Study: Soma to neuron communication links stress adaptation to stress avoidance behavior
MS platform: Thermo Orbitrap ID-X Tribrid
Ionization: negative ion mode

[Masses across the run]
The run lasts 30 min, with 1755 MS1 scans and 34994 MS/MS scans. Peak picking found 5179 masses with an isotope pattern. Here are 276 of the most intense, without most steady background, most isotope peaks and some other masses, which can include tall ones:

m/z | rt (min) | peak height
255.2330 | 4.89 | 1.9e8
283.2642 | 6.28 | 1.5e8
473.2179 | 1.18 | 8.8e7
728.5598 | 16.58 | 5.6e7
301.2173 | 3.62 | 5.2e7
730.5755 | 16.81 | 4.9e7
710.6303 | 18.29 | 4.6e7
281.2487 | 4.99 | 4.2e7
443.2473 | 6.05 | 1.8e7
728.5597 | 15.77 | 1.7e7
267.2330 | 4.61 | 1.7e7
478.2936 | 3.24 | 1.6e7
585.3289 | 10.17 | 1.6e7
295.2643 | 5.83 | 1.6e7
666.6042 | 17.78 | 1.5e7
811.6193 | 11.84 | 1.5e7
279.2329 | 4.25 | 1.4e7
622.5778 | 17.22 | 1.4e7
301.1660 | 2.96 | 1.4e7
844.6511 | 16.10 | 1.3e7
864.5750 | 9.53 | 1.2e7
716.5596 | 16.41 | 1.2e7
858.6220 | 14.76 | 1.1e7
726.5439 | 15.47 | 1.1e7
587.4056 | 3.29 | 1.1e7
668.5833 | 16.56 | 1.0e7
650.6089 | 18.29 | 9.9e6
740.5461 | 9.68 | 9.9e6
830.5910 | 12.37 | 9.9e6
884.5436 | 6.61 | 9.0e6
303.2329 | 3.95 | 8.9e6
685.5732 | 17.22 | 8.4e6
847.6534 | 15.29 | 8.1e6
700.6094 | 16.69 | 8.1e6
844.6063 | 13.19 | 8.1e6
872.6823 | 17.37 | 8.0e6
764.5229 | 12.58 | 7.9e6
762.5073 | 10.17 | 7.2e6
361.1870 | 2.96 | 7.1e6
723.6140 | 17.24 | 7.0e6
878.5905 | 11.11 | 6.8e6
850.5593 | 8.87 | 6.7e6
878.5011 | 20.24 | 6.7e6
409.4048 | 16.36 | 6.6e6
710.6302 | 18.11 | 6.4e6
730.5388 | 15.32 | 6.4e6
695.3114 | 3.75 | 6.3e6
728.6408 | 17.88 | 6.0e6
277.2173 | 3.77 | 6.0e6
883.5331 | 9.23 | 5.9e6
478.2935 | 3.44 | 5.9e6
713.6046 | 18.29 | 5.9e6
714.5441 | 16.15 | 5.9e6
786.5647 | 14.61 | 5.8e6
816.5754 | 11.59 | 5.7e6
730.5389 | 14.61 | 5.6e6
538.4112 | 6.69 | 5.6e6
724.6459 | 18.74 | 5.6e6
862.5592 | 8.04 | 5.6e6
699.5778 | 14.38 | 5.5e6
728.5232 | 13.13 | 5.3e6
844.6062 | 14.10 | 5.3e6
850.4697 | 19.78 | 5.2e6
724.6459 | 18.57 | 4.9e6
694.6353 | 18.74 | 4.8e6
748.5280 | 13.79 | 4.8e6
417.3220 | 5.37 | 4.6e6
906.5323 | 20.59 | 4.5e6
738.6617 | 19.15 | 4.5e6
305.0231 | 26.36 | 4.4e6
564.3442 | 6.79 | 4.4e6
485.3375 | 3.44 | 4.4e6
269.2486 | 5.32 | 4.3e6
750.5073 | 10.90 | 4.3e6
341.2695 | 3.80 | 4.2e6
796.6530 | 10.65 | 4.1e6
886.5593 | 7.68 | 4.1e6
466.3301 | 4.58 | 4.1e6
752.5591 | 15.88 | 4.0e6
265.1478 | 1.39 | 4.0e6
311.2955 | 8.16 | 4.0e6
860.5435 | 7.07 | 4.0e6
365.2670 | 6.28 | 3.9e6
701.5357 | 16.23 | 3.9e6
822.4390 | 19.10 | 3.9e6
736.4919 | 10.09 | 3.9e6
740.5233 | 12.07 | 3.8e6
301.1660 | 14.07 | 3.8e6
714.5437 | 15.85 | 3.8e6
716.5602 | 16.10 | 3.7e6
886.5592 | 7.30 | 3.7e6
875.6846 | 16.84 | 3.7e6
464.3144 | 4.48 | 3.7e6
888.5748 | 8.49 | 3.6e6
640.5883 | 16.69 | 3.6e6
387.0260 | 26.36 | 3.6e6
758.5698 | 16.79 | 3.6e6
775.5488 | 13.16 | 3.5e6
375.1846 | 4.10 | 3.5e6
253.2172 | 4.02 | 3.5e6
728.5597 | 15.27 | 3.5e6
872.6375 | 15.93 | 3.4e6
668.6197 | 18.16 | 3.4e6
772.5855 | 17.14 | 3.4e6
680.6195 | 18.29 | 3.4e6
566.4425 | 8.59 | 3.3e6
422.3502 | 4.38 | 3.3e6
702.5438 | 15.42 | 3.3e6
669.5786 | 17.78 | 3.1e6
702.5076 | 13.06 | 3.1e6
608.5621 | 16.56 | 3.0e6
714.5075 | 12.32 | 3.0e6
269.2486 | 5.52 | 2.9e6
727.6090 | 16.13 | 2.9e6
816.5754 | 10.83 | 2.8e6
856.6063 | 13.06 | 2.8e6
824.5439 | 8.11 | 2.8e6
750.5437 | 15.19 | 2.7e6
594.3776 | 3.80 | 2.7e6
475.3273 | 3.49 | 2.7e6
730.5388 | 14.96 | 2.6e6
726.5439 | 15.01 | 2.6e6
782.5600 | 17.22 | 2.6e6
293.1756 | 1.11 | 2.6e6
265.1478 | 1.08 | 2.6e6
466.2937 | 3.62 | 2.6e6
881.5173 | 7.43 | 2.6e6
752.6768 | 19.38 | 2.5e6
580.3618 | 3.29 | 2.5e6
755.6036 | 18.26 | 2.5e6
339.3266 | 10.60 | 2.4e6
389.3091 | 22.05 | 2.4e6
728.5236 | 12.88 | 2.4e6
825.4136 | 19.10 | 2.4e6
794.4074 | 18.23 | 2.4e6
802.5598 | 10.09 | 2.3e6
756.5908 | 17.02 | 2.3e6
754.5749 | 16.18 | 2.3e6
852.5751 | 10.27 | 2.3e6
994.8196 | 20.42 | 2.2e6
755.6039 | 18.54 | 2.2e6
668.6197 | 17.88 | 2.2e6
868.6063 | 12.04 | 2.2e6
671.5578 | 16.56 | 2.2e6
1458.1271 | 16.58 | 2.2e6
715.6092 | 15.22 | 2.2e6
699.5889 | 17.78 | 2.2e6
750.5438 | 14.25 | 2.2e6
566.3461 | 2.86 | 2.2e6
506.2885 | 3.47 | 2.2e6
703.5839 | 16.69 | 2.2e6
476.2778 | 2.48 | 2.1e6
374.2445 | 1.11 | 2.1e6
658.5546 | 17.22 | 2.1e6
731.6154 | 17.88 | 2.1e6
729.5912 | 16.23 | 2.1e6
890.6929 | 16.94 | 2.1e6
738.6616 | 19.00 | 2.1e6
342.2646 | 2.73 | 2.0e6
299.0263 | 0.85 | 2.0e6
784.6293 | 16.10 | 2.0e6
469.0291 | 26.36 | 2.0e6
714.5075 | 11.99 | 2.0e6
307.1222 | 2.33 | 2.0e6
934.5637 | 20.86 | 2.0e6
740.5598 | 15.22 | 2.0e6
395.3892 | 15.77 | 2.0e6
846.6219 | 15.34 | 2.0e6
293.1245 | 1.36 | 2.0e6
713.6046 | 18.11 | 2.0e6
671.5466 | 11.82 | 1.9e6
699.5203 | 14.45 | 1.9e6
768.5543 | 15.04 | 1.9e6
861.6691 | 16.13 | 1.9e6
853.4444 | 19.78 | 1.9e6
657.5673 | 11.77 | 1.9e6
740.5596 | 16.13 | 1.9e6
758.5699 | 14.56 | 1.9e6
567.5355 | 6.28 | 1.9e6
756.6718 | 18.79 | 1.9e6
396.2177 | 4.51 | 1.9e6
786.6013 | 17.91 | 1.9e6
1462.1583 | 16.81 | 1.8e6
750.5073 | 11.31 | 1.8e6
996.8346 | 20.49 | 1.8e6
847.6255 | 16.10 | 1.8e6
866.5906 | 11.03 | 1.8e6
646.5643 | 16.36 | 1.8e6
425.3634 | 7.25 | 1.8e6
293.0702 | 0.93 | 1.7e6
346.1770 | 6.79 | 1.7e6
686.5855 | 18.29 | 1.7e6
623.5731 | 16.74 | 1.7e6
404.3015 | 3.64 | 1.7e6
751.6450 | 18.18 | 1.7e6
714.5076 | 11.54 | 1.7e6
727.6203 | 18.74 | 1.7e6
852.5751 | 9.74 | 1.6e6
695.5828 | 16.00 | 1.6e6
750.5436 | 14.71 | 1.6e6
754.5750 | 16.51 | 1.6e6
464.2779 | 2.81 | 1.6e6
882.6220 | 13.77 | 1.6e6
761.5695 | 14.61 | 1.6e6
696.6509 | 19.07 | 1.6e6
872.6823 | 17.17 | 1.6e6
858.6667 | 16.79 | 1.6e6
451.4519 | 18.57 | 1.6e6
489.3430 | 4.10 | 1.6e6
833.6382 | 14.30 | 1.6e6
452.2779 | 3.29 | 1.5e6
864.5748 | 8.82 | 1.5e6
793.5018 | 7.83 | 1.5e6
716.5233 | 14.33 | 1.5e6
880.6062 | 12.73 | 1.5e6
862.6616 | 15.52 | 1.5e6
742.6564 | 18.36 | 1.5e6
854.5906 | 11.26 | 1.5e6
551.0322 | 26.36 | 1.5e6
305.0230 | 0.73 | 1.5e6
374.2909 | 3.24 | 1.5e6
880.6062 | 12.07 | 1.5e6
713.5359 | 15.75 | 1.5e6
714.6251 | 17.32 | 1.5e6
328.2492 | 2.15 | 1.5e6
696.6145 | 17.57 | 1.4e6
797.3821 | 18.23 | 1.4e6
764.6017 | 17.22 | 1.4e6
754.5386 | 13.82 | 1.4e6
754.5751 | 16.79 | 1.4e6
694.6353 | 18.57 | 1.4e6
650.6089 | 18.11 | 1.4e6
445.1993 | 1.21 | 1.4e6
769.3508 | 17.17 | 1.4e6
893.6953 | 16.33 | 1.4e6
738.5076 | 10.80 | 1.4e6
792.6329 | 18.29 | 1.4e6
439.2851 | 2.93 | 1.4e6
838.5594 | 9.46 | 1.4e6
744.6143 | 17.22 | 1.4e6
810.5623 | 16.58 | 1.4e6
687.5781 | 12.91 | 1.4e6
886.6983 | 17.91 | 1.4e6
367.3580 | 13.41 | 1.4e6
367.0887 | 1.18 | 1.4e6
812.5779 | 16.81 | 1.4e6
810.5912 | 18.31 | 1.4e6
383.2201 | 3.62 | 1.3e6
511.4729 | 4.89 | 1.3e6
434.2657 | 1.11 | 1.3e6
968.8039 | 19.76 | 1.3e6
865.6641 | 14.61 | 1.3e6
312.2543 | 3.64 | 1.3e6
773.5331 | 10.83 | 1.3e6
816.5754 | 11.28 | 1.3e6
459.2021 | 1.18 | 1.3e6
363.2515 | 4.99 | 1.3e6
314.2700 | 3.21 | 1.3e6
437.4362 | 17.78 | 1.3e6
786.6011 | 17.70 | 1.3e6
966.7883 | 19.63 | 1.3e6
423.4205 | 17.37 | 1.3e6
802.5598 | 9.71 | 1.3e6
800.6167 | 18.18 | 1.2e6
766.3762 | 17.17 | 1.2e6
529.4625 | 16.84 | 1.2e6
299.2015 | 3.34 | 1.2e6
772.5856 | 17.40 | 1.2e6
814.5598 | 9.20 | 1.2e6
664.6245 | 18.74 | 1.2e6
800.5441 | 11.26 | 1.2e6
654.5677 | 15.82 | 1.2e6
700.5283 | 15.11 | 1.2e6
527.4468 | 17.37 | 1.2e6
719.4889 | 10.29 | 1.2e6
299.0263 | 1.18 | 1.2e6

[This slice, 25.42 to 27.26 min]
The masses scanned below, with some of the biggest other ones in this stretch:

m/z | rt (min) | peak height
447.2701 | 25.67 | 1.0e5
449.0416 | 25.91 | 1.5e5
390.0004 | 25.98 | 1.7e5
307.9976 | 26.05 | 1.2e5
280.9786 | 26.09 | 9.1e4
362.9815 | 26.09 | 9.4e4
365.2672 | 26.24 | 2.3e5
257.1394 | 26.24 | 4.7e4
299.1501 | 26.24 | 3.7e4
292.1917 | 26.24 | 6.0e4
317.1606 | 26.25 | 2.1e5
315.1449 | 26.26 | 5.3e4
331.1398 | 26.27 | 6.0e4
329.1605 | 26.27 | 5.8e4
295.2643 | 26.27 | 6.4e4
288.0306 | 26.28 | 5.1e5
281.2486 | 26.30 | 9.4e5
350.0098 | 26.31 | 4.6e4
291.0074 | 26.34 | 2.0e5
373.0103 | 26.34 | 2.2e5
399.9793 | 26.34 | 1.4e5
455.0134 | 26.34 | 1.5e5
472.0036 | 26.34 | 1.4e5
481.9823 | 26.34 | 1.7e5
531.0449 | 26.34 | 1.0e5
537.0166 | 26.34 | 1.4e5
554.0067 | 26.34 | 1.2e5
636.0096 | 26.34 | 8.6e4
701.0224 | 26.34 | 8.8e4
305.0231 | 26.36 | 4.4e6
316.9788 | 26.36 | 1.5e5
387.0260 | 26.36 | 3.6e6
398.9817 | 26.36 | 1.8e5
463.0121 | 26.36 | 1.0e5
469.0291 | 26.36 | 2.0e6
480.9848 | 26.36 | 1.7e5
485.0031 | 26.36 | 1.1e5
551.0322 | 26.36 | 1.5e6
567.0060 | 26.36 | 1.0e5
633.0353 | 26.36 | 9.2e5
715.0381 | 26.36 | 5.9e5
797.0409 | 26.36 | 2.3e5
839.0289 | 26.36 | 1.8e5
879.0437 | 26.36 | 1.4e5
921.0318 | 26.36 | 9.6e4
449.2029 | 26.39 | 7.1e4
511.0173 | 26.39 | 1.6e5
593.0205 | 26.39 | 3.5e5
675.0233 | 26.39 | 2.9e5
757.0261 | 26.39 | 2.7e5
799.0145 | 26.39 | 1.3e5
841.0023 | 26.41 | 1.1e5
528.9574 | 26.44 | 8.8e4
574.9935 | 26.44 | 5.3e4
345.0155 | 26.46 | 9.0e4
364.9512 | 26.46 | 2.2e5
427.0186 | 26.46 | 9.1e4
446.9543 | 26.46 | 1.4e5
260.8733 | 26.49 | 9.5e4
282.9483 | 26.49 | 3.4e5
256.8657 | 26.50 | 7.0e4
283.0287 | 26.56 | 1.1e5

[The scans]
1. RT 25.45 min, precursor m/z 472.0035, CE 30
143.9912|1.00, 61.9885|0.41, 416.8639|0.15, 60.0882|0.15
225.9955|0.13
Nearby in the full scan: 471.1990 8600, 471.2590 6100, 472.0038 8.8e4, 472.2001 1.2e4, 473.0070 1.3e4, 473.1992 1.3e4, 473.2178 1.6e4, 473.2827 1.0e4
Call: Likely salt cluster ion: C10H15NO13Na5-. A better scan would help confirm this. (p = 0.69)

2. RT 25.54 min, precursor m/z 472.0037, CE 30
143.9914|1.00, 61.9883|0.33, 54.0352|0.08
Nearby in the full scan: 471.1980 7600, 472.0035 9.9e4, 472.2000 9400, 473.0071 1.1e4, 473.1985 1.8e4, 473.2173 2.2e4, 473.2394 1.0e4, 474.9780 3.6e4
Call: Likely salt cluster ion: C10H15NO13Na5-. (p = 0.65)

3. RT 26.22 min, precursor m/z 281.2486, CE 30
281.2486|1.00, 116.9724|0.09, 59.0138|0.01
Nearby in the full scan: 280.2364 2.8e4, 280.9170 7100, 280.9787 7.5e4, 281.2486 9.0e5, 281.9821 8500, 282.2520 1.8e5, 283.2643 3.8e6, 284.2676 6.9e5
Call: Tentative composition C18H33O2-.

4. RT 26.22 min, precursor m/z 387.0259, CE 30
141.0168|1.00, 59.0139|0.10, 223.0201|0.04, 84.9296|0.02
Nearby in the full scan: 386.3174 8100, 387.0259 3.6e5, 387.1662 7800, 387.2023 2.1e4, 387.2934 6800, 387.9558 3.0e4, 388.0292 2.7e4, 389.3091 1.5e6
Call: Likely salt cluster ion: C10H15O10Na4-. (p = 0.86)

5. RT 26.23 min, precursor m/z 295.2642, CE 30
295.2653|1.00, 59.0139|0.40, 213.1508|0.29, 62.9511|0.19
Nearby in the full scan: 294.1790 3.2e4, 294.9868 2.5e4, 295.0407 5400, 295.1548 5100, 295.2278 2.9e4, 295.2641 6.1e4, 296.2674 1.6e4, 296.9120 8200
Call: Tentative composition C19H35O2-. A better scan would help confirm this. The spectrum may be mixed.

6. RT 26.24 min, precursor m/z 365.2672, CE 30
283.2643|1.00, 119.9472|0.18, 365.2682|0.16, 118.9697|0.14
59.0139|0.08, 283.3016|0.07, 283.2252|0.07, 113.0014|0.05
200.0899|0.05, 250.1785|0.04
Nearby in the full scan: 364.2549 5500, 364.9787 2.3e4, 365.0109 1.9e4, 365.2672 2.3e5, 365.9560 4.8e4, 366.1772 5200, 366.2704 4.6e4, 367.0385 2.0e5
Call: Tentative composition C20H38NaO4-. Another ion of the same compound would help confirm this. (p = 0.71).
Peak assignments: 365.2682 = C20H38NaO4- precursor; 283.2643 = C18H35O2- (loss of C2H3NaO2); 283.2252 = C15H32NaO3- (loss of C5H6O); 59.0139 = C2H3O2-

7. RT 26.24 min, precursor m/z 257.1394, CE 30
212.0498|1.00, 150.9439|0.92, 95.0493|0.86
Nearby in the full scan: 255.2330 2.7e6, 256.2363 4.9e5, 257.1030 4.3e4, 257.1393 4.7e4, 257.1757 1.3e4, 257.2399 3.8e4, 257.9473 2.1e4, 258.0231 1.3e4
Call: Tentative composition C13H21O5-. The spectrum may be mixed.

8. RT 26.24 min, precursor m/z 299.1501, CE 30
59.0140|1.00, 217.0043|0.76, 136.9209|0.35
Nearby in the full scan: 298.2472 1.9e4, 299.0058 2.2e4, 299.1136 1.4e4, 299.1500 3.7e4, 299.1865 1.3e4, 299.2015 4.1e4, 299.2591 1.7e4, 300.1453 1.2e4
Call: Tentative composition C15H23O6-. A better scan would help confirm this. The spectrum may be mixed.

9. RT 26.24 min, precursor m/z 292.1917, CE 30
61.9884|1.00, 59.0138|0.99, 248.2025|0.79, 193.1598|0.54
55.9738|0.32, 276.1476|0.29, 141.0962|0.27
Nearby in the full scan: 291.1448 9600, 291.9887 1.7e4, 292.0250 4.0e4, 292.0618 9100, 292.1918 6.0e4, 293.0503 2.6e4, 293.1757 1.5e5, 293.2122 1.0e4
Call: Tentative composition C17H26NO3-. A better scan would help confirm this. (p = 0.86) The spectrum may be mixed.
Peak assignments: 248.2025 = C16H26NO- (loss of CO2); 193.1598 = C13H21O- (loss of C4H5NO2); 59.0138 = C2H3O2-

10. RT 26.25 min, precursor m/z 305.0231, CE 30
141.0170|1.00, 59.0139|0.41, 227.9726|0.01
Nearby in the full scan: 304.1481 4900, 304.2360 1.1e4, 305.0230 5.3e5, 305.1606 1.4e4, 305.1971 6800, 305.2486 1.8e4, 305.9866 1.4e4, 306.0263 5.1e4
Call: Likely salt cluster ion: C8H12O8Na3-. (p = 0.97)

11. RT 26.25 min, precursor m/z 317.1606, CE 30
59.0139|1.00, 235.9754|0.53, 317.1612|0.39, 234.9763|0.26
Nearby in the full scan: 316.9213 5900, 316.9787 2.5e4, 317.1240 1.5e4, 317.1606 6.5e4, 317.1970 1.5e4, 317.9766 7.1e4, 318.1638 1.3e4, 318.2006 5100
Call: Ion formula C15H25O7-; adduct and structure open. A better scan would help confirm this. (p = 0.90) The spectrum may be mixed.
Peak assignments: 317.1612 = C15H25O7- precursor; 59.0139 = C2H3O2-

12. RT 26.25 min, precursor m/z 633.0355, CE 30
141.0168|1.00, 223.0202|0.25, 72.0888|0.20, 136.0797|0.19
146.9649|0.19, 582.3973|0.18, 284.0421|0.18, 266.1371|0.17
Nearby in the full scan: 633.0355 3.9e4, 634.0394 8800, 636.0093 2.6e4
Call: Likely salt cluster ion: C16H24O16Na7-. A better scan would help confirm this. (p = 0.71)

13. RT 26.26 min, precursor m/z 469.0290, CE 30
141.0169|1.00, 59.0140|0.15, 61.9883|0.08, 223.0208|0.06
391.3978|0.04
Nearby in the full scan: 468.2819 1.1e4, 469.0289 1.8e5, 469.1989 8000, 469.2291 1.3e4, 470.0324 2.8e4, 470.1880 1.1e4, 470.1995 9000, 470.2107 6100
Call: Likely salt cluster ion: C12H18O12Na5-. (p = 0.92)

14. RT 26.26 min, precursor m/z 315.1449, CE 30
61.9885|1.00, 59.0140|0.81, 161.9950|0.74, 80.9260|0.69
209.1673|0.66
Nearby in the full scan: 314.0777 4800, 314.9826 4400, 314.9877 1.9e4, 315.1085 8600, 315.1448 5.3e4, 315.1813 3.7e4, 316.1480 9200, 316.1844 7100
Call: Tentative composition C15H23O7-. A better scan would help confirm this. Some main peaks are unassigned, so the spectrum may be mixed. The spectrum may be mixed.

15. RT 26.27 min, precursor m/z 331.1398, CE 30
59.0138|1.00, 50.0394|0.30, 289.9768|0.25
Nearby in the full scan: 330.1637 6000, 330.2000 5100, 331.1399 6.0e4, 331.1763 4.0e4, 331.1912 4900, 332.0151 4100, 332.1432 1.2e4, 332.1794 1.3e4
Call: Tentative composition C15H23O8-. (p = 0.62).
Peak assignments: 59.0138 = C2H3O2-

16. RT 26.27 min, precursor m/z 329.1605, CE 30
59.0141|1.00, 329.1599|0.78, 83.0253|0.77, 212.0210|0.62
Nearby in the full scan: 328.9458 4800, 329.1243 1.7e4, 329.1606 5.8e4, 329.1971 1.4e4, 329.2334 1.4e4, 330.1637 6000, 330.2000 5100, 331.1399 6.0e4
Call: Tentative composition C16H25O7-. A better scan would help confirm this.

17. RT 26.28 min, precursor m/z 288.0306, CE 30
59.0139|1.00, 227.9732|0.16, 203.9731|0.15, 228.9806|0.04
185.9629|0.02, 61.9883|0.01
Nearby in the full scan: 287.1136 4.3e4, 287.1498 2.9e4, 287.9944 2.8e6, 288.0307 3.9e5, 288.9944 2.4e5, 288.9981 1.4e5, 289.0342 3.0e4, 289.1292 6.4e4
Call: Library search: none. Ranked ion formulas (unconfirmed): C7H15NO7PS-, score 0.13. The spectrum may be mixed.

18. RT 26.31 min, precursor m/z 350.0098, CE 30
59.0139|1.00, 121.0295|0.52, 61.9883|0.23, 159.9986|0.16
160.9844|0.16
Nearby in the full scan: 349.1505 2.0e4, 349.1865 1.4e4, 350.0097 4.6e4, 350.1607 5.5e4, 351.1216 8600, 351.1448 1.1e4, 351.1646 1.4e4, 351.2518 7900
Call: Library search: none. Ranked ion formulas (unconfirmed): C10H9FN3O8S-, score 0.08. The spectrum may be mixed.

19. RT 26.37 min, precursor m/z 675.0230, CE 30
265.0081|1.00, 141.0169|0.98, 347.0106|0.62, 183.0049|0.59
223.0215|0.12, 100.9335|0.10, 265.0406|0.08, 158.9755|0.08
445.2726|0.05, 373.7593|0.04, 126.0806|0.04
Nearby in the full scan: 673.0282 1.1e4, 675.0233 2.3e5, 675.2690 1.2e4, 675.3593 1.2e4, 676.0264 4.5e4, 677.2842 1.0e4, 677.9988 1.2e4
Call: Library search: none. No formula scored well.

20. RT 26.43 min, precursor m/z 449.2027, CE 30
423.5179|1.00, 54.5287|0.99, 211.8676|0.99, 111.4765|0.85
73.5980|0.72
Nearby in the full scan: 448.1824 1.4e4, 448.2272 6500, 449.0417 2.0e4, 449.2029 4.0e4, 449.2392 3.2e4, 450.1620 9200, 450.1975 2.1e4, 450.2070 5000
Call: Tentative composition C20H33O11-. Another ion of the same compound would help confirm this. Some main peaks are unassigned, so the spectrum may be mixed. The spectrum may be mixed.

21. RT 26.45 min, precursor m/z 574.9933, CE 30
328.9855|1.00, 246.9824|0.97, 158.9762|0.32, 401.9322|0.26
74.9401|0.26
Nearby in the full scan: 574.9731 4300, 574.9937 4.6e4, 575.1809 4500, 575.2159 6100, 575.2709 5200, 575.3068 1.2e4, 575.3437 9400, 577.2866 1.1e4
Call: Likely inorganic or metal-containing ion. (p = 0.65)

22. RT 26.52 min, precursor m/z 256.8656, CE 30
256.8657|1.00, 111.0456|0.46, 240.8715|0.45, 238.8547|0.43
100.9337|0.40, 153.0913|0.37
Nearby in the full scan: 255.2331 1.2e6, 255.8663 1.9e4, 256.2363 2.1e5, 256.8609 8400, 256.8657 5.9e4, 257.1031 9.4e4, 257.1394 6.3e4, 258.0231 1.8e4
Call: Likely inorganic or metal-containing ion. (p = 0.65) The spectrum may be mixed.

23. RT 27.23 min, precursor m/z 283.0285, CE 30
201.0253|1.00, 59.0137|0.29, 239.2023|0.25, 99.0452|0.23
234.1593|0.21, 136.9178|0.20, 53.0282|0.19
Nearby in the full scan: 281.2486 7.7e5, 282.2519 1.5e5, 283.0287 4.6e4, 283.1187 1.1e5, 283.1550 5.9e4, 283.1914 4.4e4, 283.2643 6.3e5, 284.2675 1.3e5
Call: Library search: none. No formula scored well. The spectrum may be mixed.

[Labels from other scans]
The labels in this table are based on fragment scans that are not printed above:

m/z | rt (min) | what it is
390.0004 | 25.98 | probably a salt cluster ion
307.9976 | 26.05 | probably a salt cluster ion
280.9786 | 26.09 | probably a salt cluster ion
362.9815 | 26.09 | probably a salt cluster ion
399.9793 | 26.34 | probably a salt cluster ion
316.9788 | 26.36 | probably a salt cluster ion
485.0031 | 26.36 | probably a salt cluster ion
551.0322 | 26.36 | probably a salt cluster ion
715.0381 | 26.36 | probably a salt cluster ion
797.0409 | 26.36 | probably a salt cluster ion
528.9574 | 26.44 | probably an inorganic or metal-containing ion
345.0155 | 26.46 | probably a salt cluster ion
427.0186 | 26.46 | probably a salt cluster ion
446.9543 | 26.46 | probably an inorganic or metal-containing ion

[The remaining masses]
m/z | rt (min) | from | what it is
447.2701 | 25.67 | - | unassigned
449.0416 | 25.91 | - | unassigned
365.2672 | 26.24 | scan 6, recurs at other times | tentatively C20H38NaO4- (perhaps background, or a peak's tail)
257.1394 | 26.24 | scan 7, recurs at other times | tentatively C13H21O5- (the spectrum may be mixed) (perhaps background, or a peak's tail)
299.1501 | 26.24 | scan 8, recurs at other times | tentatively C15H23O6- (the spectrum may be mixed) (perhaps background, or a peak's tail)
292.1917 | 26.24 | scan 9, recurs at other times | tentatively C17H26NO3- (the spectrum may be mixed) (perhaps background, or a peak's tail)
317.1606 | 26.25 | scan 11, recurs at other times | probably C15H25O7- (the spectrum may be mixed) (perhaps background, or a peak's tail)
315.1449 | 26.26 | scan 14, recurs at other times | tentatively C15H23O7- (the spectrum may be mixed) (perhaps background, or a peak's tail)
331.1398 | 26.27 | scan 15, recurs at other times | tentatively C15H23O8- (perhaps background, or a peak's tail)
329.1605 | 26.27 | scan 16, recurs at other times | tentatively C16H25O7- (perhaps background, or a peak's tail)
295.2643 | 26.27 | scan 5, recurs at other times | tentatively C19H35O2- (the spectrum may be mixed) (perhaps background, or a peak's tail)
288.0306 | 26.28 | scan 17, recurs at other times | unassigned (perhaps background, or a peak's tail)
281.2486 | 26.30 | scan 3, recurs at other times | tentatively C18H33O2- (perhaps background, or a peak's tail)
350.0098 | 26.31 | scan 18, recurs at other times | unassigned (perhaps background, or a peak's tail)
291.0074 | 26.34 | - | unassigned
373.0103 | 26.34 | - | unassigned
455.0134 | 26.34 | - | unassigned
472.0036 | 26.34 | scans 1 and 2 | probably a salt cluster ion
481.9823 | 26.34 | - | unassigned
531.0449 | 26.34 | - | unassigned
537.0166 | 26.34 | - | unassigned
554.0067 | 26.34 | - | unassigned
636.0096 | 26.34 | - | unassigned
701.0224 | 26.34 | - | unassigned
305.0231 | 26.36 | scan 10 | probably a salt cluster ion
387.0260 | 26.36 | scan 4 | probably a salt cluster ion
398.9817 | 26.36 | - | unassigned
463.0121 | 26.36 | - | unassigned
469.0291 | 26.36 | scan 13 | probably a salt cluster ion
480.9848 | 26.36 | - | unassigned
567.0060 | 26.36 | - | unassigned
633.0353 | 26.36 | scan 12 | probably a salt cluster ion
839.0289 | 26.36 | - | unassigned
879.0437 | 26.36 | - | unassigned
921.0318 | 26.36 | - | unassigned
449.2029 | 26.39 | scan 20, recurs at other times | tentatively C20H33O11- (the spectrum may be mixed) (perhaps background, or a peak's tail)
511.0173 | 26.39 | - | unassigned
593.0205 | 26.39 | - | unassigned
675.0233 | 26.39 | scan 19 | unassigned
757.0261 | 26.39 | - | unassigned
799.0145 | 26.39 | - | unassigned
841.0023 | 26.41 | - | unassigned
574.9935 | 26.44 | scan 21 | probably an inorganic or metal-containing ion
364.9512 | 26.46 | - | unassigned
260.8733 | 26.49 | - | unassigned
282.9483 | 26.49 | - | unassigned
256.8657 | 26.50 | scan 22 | probably an inorganic or metal-containing ion
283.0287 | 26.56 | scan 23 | unassigned